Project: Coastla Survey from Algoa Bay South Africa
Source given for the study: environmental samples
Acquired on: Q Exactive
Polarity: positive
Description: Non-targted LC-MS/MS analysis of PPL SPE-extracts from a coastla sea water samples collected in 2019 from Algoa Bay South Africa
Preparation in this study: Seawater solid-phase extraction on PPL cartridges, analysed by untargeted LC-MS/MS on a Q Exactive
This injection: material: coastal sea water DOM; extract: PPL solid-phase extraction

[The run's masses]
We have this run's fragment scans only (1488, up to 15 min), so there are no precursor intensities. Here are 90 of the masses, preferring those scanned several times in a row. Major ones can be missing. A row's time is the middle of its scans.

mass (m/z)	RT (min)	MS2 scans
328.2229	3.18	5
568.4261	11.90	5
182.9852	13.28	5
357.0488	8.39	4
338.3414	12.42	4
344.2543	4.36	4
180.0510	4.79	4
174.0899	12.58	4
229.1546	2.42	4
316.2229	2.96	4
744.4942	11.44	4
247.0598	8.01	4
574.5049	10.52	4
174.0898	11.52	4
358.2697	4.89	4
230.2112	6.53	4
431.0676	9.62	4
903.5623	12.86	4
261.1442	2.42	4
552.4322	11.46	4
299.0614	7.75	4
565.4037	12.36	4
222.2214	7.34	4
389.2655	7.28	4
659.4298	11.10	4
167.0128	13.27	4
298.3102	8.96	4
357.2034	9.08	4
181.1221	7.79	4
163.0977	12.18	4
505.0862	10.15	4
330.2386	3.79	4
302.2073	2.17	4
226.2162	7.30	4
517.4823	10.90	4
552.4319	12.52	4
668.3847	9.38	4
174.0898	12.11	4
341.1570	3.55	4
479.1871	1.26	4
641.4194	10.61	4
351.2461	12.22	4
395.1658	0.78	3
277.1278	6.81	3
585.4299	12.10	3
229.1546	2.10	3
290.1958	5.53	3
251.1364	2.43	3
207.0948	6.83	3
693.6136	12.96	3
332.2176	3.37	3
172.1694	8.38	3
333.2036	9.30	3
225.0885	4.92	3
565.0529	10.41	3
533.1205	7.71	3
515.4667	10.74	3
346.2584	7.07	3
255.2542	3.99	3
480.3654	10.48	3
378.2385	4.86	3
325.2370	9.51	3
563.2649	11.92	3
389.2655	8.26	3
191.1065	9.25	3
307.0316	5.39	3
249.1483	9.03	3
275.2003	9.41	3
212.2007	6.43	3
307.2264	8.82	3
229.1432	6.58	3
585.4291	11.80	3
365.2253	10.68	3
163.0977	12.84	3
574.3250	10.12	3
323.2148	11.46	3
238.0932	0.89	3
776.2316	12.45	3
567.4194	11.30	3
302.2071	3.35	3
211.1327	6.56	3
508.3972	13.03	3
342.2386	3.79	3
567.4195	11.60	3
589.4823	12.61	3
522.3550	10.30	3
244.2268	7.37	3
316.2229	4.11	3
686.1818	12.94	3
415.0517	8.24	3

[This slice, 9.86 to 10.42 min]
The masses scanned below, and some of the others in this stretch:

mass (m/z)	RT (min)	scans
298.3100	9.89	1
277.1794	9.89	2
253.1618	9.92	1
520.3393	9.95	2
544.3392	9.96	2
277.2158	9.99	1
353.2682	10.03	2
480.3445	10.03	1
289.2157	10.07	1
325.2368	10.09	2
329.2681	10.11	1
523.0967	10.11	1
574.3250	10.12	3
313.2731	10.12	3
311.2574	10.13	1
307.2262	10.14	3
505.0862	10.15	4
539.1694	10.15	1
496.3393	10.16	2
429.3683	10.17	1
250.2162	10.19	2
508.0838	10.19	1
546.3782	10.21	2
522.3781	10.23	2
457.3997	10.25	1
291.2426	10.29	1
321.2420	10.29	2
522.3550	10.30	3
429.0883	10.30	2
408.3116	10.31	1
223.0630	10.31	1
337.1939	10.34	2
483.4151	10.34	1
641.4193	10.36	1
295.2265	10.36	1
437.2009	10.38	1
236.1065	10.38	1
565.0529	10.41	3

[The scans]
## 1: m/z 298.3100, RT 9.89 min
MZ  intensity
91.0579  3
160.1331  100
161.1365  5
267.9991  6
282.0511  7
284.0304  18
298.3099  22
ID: Composition C19H40NO+; not identified further. This scan alone may not settle the call. Much of the strong signal is not assigned to this ion.

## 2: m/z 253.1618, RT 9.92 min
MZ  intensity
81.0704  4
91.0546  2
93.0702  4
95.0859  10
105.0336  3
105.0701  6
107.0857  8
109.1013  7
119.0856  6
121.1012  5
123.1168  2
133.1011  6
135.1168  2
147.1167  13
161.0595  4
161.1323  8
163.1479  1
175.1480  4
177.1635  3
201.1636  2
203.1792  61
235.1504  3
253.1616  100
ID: Composition C15H25OS+; not identified further.
Assigned peaks: m/z 81.0704 C6H9+ (loss of C9H16OS); m/z 93.0702 C7H9+ (loss of C8H16OS); m/z 95.0859 C7H11+ (loss of C8H14OS); m/z 105.0336 C7H5O+; m/z 105.0701 C8H9+ (loss of C7H16OS); m/z 107.0857 C8H11+ (loss of C7H14OS); m/z 109.1013 C8H13+ (loss of C7H12OS); m/z 119.0856 C9H11+ (loss of C6H14OS); m/z 121.1012 C9H13+ (loss of C6H12OS); m/z 133.1011 C10H13+ (loss of C5H12OS); m/z 147.1167 C11H15+ (loss of C4H10OS); m/z 161.1323 C12H17+ (loss of C3H8OS); m/z 175.1480 C13H19+ (loss of C2H6OS); m/z 177.1635 C13H21+ (loss of C2H4OS); m/z 203.1792 C15H23+ (loss of H2OS); m/z 253.1616 precursor

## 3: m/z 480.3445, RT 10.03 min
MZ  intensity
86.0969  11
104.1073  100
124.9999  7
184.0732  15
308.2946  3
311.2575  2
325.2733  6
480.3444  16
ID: Composition C24H51NO6P+; not identified further. Likely class: Glycerophospholipids.
Assigned peaks: m/z 86.0969 C5H12N+; m/z 104.1073 C5H14NO+; m/z 124.9999 C2H6O4P+; m/z 184.0732 C5H15NO4P+; m/z 325.2733 C20H37O3+; m/z 480.3444 precursor

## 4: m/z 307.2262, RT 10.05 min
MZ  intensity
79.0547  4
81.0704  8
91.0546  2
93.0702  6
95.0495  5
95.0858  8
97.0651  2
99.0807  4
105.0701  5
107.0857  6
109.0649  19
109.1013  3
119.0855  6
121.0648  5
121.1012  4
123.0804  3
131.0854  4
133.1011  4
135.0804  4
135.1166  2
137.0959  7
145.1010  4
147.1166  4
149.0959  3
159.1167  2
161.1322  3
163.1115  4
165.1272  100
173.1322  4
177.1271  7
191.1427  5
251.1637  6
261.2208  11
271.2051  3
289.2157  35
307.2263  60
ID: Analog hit: FA 18:3;O | [M+H-H2O]+ | delta +30.0106 | +CH2O. Ion formula C19H31O3+. Treat the relationship as a lead only.
Assigned peaks: m/z 79.0547 C6H7+; m/z 81.0704 C6H9+; m/z 91.0546 C7H7+; m/z 93.0702 C7H9+; m/z 95.0858 C7H11+; m/z 105.0701 C8H9+; m/z 107.0857 C8H11+; m/z 109.0649 C7H9O+ (loss of C12H22O2); m/z 109.1013 C8H13+ (loss of C11H18O3); m/z 119.0855 C9H11+ (loss of C10H20O3); m/z 121.0648 C8H9O+ (loss of C11H22O2); m/z 121.1012 C9H13+ (loss of C10H18O3); m/z 123.0804 C8H11O+ (loss of C11H20O2); m/z 131.0854 C10H11+ (loss of C9H20O3); m/z 133.1011 C10H13+ (loss of C9H18O3); m/z 135.0804 C9H11O+ (loss of C10H20O2); m/z 135.1166 C10H15+ (loss of C9H16O3); m/z 137.0959 C9H13O+ (loss of C10H18O2); m/z 145.1010 C11H13+ (loss of C8H18O3); m/z 147.1166 C11H15+ (loss of C8H16O3); m/z 149.0959 C10H13O+ (loss of C9H18O2); m/z 159.1167 C12H15+ (loss of C7H16O3); m/z 161.1322 C12H17+ (loss of C7H14O3); m/z 163.1115 C11H15O+ (loss of C8H16O2); m/z 165.1272 C11H17O+ (loss of C8H14O2); m/z 173.1322 C13H17+ (loss of C6H14O3); m/z 177.1271 C12H17O+ (loss of C7H14O2); m/z 191.1427 C13H19O+ (loss of C6H12O2); m/z 251.1637 C15H23O3+ (loss of C4H8); m/z 261.2208 C18H29O+ (loss of CH2O2); m/z 271.2051 C19H27O+ (loss of 2 H2O); m/z 289.2157 C19H29O2+ (loss of H2O); m/z 307.2263 precursor

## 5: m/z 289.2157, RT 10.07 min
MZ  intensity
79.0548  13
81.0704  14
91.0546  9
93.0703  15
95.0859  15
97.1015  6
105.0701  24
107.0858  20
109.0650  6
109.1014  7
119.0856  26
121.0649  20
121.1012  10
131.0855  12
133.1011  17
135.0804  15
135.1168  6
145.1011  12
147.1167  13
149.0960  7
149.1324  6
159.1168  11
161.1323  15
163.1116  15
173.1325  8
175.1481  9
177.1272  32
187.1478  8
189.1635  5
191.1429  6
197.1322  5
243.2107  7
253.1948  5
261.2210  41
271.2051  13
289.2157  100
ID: Composition C19H29O2+; not identified further.
Assigned peaks: m/z 79.0548 C6H7+; m/z 81.0704 C6H9+; m/z 91.0546 C7H7+ (loss of C12H22O2); m/z 93.0703 C7H9+ (loss of C12H20O2); m/z 95.0859 C7H11+ (loss of C12H18O2); m/z 97.1015 C7H13+ (loss of C12H16O2); m/z 105.0701 C8H9+ (loss of C11H20O2); m/z 107.0858 C8H11+ (loss of C11H18O2); m/z 109.0650 C7H9O+ (loss of C12H20O); m/z 109.1014 C8H13+ (loss of C11H16O2); m/z 119.0856 C9H11+ (loss of C10H18O2); m/z 121.0649 C8H9O+ (loss of C11H20O); m/z 121.1012 C9H13+ (loss of C10H16O2); m/z 131.0855 C10H11+ (loss of C9H18O2); m/z 133.1011 C10H13+ (loss of C9H16O2); m/z 135.0804 C9H11O+ (loss of C10H18O); m/z 135.1168 C10H15+ (loss of C9H14O2); m/z 145.1011 C11H13+ (loss of C8H16O2); m/z 147.1167 C11H15+ (loss of C8H14O2); m/z 149.0960 C10H13O+ (loss of C9H16O); m/z 149.1324 C11H17+ (loss of C8H12O2); m/z 159.1168 C12H15+ (loss of C7H14O2); m/z 161.1323 C12H17+ (loss of C7H12O2); m/z 163.1116 C11H15O+ (loss of C8H14O); m/z 173.1325 C13H17+ (loss of C6H12O2); m/z 175.1481 C13H19+ (loss of C6H10O2); m/z 177.1272 C12H17O+ (loss of C7H12O); m/z 187.1478 C14H19+ (loss of C5H10O2); m/z 189.1635 C14H21+ (loss of C5H8O2); m/z 191.1429 C13H19O+ (loss of C6H10O); m/z 243.2107 C18H27+ (loss of CH2O2); m/z 253.1948 C19H25+ (loss of 2 H2O); m/z 261.2210 C18H29O+ (loss of CO); m/z 271.2051 C19H27O+ (loss of H2O); m/z 289.2157 precursor

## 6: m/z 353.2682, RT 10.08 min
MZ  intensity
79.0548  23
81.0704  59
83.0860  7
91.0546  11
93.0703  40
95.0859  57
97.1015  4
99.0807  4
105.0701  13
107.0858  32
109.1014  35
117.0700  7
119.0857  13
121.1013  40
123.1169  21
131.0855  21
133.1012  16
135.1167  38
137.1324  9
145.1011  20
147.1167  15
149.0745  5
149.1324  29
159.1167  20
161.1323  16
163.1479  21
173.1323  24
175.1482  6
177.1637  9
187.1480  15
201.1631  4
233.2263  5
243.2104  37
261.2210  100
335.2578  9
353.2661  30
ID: Composition C21H37O4+; not identified further. Likely class: Fatty Acyls.
Assigned peaks: m/z 79.0548 C6H7+; m/z 81.0704 C6H9+; m/z 83.0860 C6H11+; m/z 91.0546 C7H7+; m/z 93.0703 C7H9+; m/z 95.0859 C7H11+; m/z 97.1015 C7H13+; m/z 99.0807 C6H11O+; m/z 105.0701 C8H9+; m/z 107.0858 C8H11+; m/z 109.1014 C8H13+; m/z 117.0700 C9H9+; m/z 119.0857 C9H11+; m/z 121.1013 C9H13+; m/z 123.1169 C9H15+; m/z 131.0855 C10H11+; m/z 133.1012 C10H13+; m/z 135.1167 C10H15+; m/z 137.1324 C10H17+; m/z 145.1011 C11H13+; m/z 147.1167 C11H15+; m/z 149.1324 C11H17+; m/z 159.1167 C12H15+; m/z 161.1323 C12H17+ (loss of C9H20O4); m/z 163.1479 C12H19+ (loss of C9H18O4); m/z 173.1323 C13H17+; m/z 175.1482 C13H19+ (loss of C8H18O4); m/z 177.1637 C13H21+ (loss of C8H16O4); m/z 187.1480 C14H19+; m/z 233.2263 C17H29+ (loss of C4H8O4); m/z 243.2104 C18H27+; m/z 261.2210 C18H29O+ (loss of C3H8O3); m/z 335.2578 C21H35O3+ (loss of H2O); m/z 353.2661 precursor

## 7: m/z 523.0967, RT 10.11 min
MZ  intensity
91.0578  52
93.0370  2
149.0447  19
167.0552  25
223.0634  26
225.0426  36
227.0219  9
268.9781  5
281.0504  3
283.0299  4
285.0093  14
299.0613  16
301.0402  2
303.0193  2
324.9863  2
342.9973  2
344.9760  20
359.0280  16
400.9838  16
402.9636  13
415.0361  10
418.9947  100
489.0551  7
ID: Reads as siloxane background ion.

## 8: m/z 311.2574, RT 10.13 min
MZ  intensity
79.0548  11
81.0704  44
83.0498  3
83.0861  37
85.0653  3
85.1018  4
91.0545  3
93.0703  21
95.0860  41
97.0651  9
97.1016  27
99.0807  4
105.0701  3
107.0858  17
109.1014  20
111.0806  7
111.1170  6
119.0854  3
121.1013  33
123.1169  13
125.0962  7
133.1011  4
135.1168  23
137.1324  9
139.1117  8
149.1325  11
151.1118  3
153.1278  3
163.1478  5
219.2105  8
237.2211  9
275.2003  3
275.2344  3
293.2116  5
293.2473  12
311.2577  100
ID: Composition C19H35O3+; not identified further. Likely class: Glycerolipids.
Assigned peaks: m/z 79.0548 C6H7+; m/z 81.0704 C6H9+; m/z 83.0498 C5H7O+; m/z 83.0861 C6H11+; m/z 85.0653 C5H9O+; m/z 85.1018 C6H13+; m/z 91.0545 C7H7+; m/z 93.0703 C7H9+; m/z 95.0860 C7H11+; m/z 97.0651 C6H9O+; m/z 97.1016 C7H13+; m/z 99.0807 C6H11O+; m/z 105.0701 C8H9+; m/z 107.0858 C8H11+; m/z 109.1014 C8H13+; m/z 111.0806 C7H11O+; m/z 111.1170 C8H15+; m/z 119.0854 C9H11+; m/z 121.1013 C9H13+ (loss of C10H22O3); m/z 123.1169 C9H15+ (loss of C10H20O3); m/z 125.0962 C8H13O+ (loss of C11H22O2); m/z 133.1011 C10H13+; m/z 135.1168 C10H15+ (loss of C9H20O3); m/z 137.1324 C10H17+ (loss of C9H18O3); m/z 139.1117 C9H15O+ (loss of C10H20O2); m/z 149.1325 C11H17+ (loss of C8H18O3); m/z 151.1118 C10H15O+ (loss of C9H20O2); m/z 153.1278 C10H17O+ (loss of C9H18O2); m/z 163.1478 C12H19+ (loss of C7H16O3); m/z 219.2105 C16H27+ (loss of C3H8O3); m/z 237.2211 C16H29O+ (loss of C3H6O2); m/z 293.2473 C19H33O2+ (loss of H2O); m/z 311.2577 precursor

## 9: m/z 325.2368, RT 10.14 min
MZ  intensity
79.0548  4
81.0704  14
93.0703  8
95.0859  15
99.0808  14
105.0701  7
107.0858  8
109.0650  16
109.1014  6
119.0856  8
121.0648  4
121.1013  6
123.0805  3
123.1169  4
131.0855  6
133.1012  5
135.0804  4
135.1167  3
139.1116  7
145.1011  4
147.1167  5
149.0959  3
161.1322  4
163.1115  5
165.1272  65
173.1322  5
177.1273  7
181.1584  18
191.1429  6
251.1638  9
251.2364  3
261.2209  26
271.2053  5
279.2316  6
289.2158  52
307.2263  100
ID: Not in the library, but it fragments like FA 18:2;O offset by +27.9949 = +CO. So [M+H]+ of C19H32O4. Treat the relationship as a lead only.
Assigned peaks: m/z 79.0548 C6H7+; m/z 81.0704 C6H9+; m/z 93.0703 C7H9+; m/z 95.0859 C7H11+; m/z 99.0808 C6H11O+; m/z 105.0701 C8H9+; m/z 107.0858 C8H11+; m/z 109.0650 C7H9O+; m/z 109.1014 C8H13+; m/z 119.0856 C9H11+; m/z 121.0648 C8H9O+; m/z 121.1013 C9H13+; m/z 123.0805 C8H11O+; m/z 123.1169 C9H15+; m/z 131.0855 C10H11+; m/z 133.1012 C10H13+ (loss of C9H20O4); m/z 135.0804 C9H11O+ (loss of C10H22O3); m/z 135.1167 C10H15+ (loss of C9H18O4); m/z 139.1116 C9H15O+ (loss of C10H18O3); m/z 145.1011 C11H13+; m/z 147.1167 C11H15+ (loss of C8H18O4); m/z 149.0959 C10H13O+ (loss of C9H20O3); m/z 161.1322 C12H17+ (loss of C7H16O4); m/z 163.1115 C11H15O+ (loss of C8H18O3); m/z 165.1272 C11H17O+ (loss of C8H16O3); m/z 173.1322 C13H17+; m/z 177.1273 C12H17O+ (loss of C7H16O3); m/z 181.1584 C12H21O+ (loss of C7H12O3); m/z 191.1429 C13H19O+ (loss of C6H14O3); m/z 251.1638 C15H23O3+ (loss of C4H10O); m/z 251.2364 C17H31O+ (loss of C2H2O3); m/z 261.2209 C18H29O+ (loss of CH2O2 + H2O); m/z 271.2053 C19H27O+ (loss of 3 H2O); m/z 279.2316 C18H31O2+ (loss of CH2O2); m/z 289.2158 C19H29O2+ (loss of 2 H2O); m/z 307.2263 C19H31O3+ (loss of H2O)

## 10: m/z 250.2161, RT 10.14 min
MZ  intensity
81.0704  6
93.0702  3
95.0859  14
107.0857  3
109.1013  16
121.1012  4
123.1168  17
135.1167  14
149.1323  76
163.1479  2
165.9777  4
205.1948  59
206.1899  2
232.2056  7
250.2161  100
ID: Composition C16H28NO+; not identified further. Likely class: Prenol lipids.
Assigned peaks: m/z 81.0704 C6H9+ (loss of C10H19NO); m/z 93.0702 C7H9+ (loss of C9H19NO); m/z 95.0859 C7H11+ (loss of C9H17NO); m/z 109.1013 C8H13+ (loss of C8H15NO); m/z 121.1012 C9H13+ (loss of C7H15NO); m/z 123.1168 C9H15+ (loss of C7H13NO); m/z 135.1167 C10H15+ (loss of C6H13NO); m/z 149.1323 C11H17+ (loss of C5H11NO); m/z 205.1948 C15H25+ (loss of CH3NO); m/z 232.2056 C16H26N+ (loss of H2O); m/z 250.2161 precursor

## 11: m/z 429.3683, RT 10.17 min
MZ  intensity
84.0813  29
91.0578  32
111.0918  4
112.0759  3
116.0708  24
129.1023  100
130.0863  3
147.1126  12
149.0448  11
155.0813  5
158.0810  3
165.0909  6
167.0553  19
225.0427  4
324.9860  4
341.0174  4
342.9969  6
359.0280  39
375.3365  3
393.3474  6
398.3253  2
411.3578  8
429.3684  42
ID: Likely formula C24H48N2O4 ([M+H]+, ion C24H49N2O4+). Likely class: Carboxylic acids and derivatives.
Structure candidates for C24H48N2O4 [M+H]+, most likely first: CCCCCCCCCCCCCCCC(O)CC(=O)NC(CCCCN)C(=O)O (in silico) 0.17; CCCCCCCCCCCCCCCCC(O)CC(=O)NC(CCCN)C(=O)O (in silico) 0.04; not listed 0.79
Assigned peaks: m/z 84.0813 C5H10N+; m/z 111.0918 C6H11N2+; m/z 116.0708 C5H10NO2+; m/z 129.1023 C6H13N2O+; m/z 147.1126 C6H15N2O2+; m/z 155.0813 C7H11N2O2+; m/z 165.0909 C10H13O2+; m/z 393.3474 C24H45N2O2+ (loss of 2 H2O); m/z 411.3578 C24H47N2O3+ (loss of H2O); m/z 429.3684 precursor

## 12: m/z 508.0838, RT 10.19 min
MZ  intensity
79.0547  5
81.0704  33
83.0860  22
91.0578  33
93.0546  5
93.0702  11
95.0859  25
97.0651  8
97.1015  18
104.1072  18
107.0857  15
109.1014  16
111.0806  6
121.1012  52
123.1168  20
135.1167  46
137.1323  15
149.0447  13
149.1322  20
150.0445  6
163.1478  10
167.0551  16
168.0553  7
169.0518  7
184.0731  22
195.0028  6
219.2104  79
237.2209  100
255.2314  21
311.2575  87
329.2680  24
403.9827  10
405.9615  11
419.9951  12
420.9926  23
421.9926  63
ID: Low-mass fragments fit 149.1322 C11H17+, 149.0447 C5H9O5+, 137.1323 C10H17+, 135.1167 C10H15+, 123.1168 C9H15+, 121.1012 C9H13+, 111.0806 C7H11O+, 109.1014 C8H13+, 107.0857 C8H11+, 104.1072 C5H14NO+, 97.1015 C7H13+, 97.0651 C6H9O+, 95.0859 C7H11+, 93.0702 C7H9+, 93.0546 C3H9O3+, 83.0860 C6H11+, 81.0704 C6H9+, 79.0547 C6H7+.

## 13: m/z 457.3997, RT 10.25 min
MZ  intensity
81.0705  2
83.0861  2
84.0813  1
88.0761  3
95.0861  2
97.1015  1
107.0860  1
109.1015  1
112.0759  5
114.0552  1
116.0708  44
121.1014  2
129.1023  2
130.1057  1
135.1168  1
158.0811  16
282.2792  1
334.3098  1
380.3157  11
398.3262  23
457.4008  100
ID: Composition C26H53N2O4+; not identified further.
Assigned peaks: m/z 81.0705 C6H9+; m/z 83.0861 C6H11+; m/z 88.0761 C4H10NO+; m/z 95.0861 C7H11+; m/z 112.0759 C6H10NO+; m/z 116.0708 C5H10NO2+; m/z 129.1023 C6H13N2O+; m/z 158.0811 C7H12NO3+; m/z 380.3157 C23H42NO3+; m/z 398.3262 C23H44NO4+ (loss of C3H9N); m/z 457.4008 precursor

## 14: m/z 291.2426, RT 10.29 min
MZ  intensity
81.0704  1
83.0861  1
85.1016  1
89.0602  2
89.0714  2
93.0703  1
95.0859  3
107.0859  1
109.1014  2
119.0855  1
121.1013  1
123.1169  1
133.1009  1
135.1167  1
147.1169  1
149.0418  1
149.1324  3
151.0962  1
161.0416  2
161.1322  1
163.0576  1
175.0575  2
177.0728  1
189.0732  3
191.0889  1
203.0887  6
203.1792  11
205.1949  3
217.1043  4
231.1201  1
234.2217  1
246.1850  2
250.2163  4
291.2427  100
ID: Composition C18H31N2O+; not identified further. This ion alone may not settle the call.
Assigned peaks: m/z 81.0704 C6H9+; m/z 83.0861 C6H11+; m/z 85.1016 C6H13+; m/z 89.0714 C3H9N2O+; m/z 93.0703 C7H9+ (loss of C11H22N2O); m/z 95.0859 C7H11+ (loss of C11H20N2O); m/z 107.0859 C8H11+ (loss of C10H20N2O); m/z 109.1014 C8H13+ (loss of C10H18N2O); m/z 119.0855 C9H11+ (loss of C9H20N2O); m/z 121.1013 C9H13+ (loss of C9H18N2O); m/z 123.1169 C9H15+ (loss of C9H16N2O); m/z 133.1009 C10H13+ (loss of C8H18N2O); m/z 135.1167 C10H15+ (loss of C8H16N2O); m/z 147.1169 C11H15+ (loss of C7H16N2O); m/z 149.1324 C11H17+ (loss of C7H14N2O); m/z 161.1322 C12H17+ (loss of C6H14N2O); m/z 203.1792 C15H23+ (loss of C3H8N2O); m/z 205.1949 C15H25+ (loss of C3H6N2O); m/z 234.2217 C16H28N+ (loss of C2H3NO); m/z 246.1850 C16H24NO+ (loss of C2H7N); m/z 250.2163 C16H28NO+ (loss of C2H3N); m/z 291.2427 precursor

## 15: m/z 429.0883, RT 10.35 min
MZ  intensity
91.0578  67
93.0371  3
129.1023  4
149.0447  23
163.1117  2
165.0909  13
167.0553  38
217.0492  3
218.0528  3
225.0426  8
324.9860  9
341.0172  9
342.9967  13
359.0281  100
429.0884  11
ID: Reads as siloxane background ion.

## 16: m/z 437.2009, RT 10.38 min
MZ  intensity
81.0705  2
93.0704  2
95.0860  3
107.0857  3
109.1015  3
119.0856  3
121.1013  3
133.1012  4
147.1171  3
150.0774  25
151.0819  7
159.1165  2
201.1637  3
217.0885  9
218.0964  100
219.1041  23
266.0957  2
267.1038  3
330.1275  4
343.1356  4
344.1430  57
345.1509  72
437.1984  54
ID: Candidate ion formulas, none certain: C32H25N2+, score 0.61. If right, neutral C32H24N2, [M+H]+. If C32H25N2+: fragments: 344.1430 C26H18N+, 218.0964 C16H12N+.

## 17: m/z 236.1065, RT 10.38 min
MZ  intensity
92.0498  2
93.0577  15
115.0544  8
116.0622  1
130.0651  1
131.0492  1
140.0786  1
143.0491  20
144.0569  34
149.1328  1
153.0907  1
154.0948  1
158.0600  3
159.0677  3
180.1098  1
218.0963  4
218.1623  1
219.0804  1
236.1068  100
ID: Likely formula C16H13NO ([M+H]+, ion C16H14NO+). Likely class: Naphthalenes.
Structure candidates for C16H13NO [M+H]+, most likely first: 1-anilinonaphthalen-2-ol, Oc1ccc2ccccc2c1Nc1ccccc1 0.24; 2-anilinonaphthalen-1-ol, Oc1c(Nc2ccccc2)ccc2ccccc12 0.19; 4-anilinonaphthalen-1-ol, Oc1ccc(Nc2ccccc2)c2ccccc12 0.04; not listed 0.53
Assigned peaks: m/z 92.0498 C6H6N+ (loss of C10H8O); m/z 93.0577 C6H7N+•; m/z 115.0544 C9H7+ (loss of C7H7NO); m/z 131.0492 C9H7O+ (loss of C7H7N); m/z 143.0491 C10H7O+ (loss of C6H7N); m/z 144.0569 C10H8O+•; m/z 158.0600 C10H8NO+ (loss of C6H6); m/z 218.0963 C16H12N+ (loss of H2O); m/z 219.0804 C16H11O+ (loss of NH3); m/z 236.1068 precursor

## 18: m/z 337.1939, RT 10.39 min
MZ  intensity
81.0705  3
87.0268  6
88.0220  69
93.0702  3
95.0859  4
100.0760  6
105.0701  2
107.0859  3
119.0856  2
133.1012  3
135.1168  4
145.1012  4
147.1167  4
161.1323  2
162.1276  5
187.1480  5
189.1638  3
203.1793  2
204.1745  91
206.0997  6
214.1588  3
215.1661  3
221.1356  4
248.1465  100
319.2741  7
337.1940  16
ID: Ion formula probably C18H29N2O2S+.
Assigned peaks: m/z 87.0268 C4H7S+; m/z 88.0220 C3H6NS+; m/z 95.0859 C7H11+; m/z 100.0760 C5H10NO+; m/z 135.1168 C10H15+; m/z 147.1167 C11H15+ (loss of C7H14N2O2S); m/z 162.1276 C11H16N+ (loss of C7H13NO2S); m/z 187.1480 C14H19+ (loss of C4H10N2O2S); m/z 204.1745 C14H22N+ (loss of C4H7NO2S); m/z 206.0997 C12H16NS+ (loss of C6H13NO2); m/z 248.1465 C15H22NS+ (loss of C3H7NO2); m/z 337.1940 precursor

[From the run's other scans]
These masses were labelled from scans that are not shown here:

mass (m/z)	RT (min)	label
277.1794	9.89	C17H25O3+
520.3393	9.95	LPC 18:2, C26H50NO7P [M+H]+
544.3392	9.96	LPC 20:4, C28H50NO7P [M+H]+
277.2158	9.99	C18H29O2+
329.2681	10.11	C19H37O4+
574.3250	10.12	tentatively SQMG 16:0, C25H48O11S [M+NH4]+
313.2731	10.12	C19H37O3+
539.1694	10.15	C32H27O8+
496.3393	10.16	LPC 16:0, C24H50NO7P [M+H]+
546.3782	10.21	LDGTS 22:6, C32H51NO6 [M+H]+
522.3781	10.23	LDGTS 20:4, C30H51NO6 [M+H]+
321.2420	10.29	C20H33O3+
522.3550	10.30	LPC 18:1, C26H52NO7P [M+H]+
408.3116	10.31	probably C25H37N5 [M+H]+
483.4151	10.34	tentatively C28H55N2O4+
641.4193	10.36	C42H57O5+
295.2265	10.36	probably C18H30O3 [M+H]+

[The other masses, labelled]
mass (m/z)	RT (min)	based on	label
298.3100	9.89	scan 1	probably C19H40NO+ (the spectrum may be mixed)
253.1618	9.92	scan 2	C15H25OS+
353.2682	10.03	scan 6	C21H37O4+
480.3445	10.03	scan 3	C24H51NO6P+
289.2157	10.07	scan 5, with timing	probably [M+H-2H2O]+ of the molecule that gives 325.2368 (C19H32O4)
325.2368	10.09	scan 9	probably C19H32O4 [M+H]+
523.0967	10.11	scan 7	probably a siloxane background ion
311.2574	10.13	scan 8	C19H35O3+
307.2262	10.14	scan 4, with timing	probably [M+H-H2O]+ of the molecule that gives 325.2368 (C19H32O4)
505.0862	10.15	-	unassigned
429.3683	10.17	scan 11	probably C24H48N2O4 [M+H]+
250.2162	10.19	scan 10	C16H28NO+
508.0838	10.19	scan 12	unassigned
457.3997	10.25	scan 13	C26H53N2O4+
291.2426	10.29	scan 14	probably C18H31N2O+
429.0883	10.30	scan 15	probably a siloxane background ion
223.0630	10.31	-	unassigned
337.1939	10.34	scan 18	tentatively C18H29N2O2S+
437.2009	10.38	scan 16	unassigned
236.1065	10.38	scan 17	probably C16H13NO [M+H]+
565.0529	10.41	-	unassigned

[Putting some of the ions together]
- At 10.09 min, 3 masses probably come from one molecule, C19H32O4: 325.2368 [M+H]+, 307.2262 [M+H-H2O]+ and 289.2157 [M+H-2H2O]+.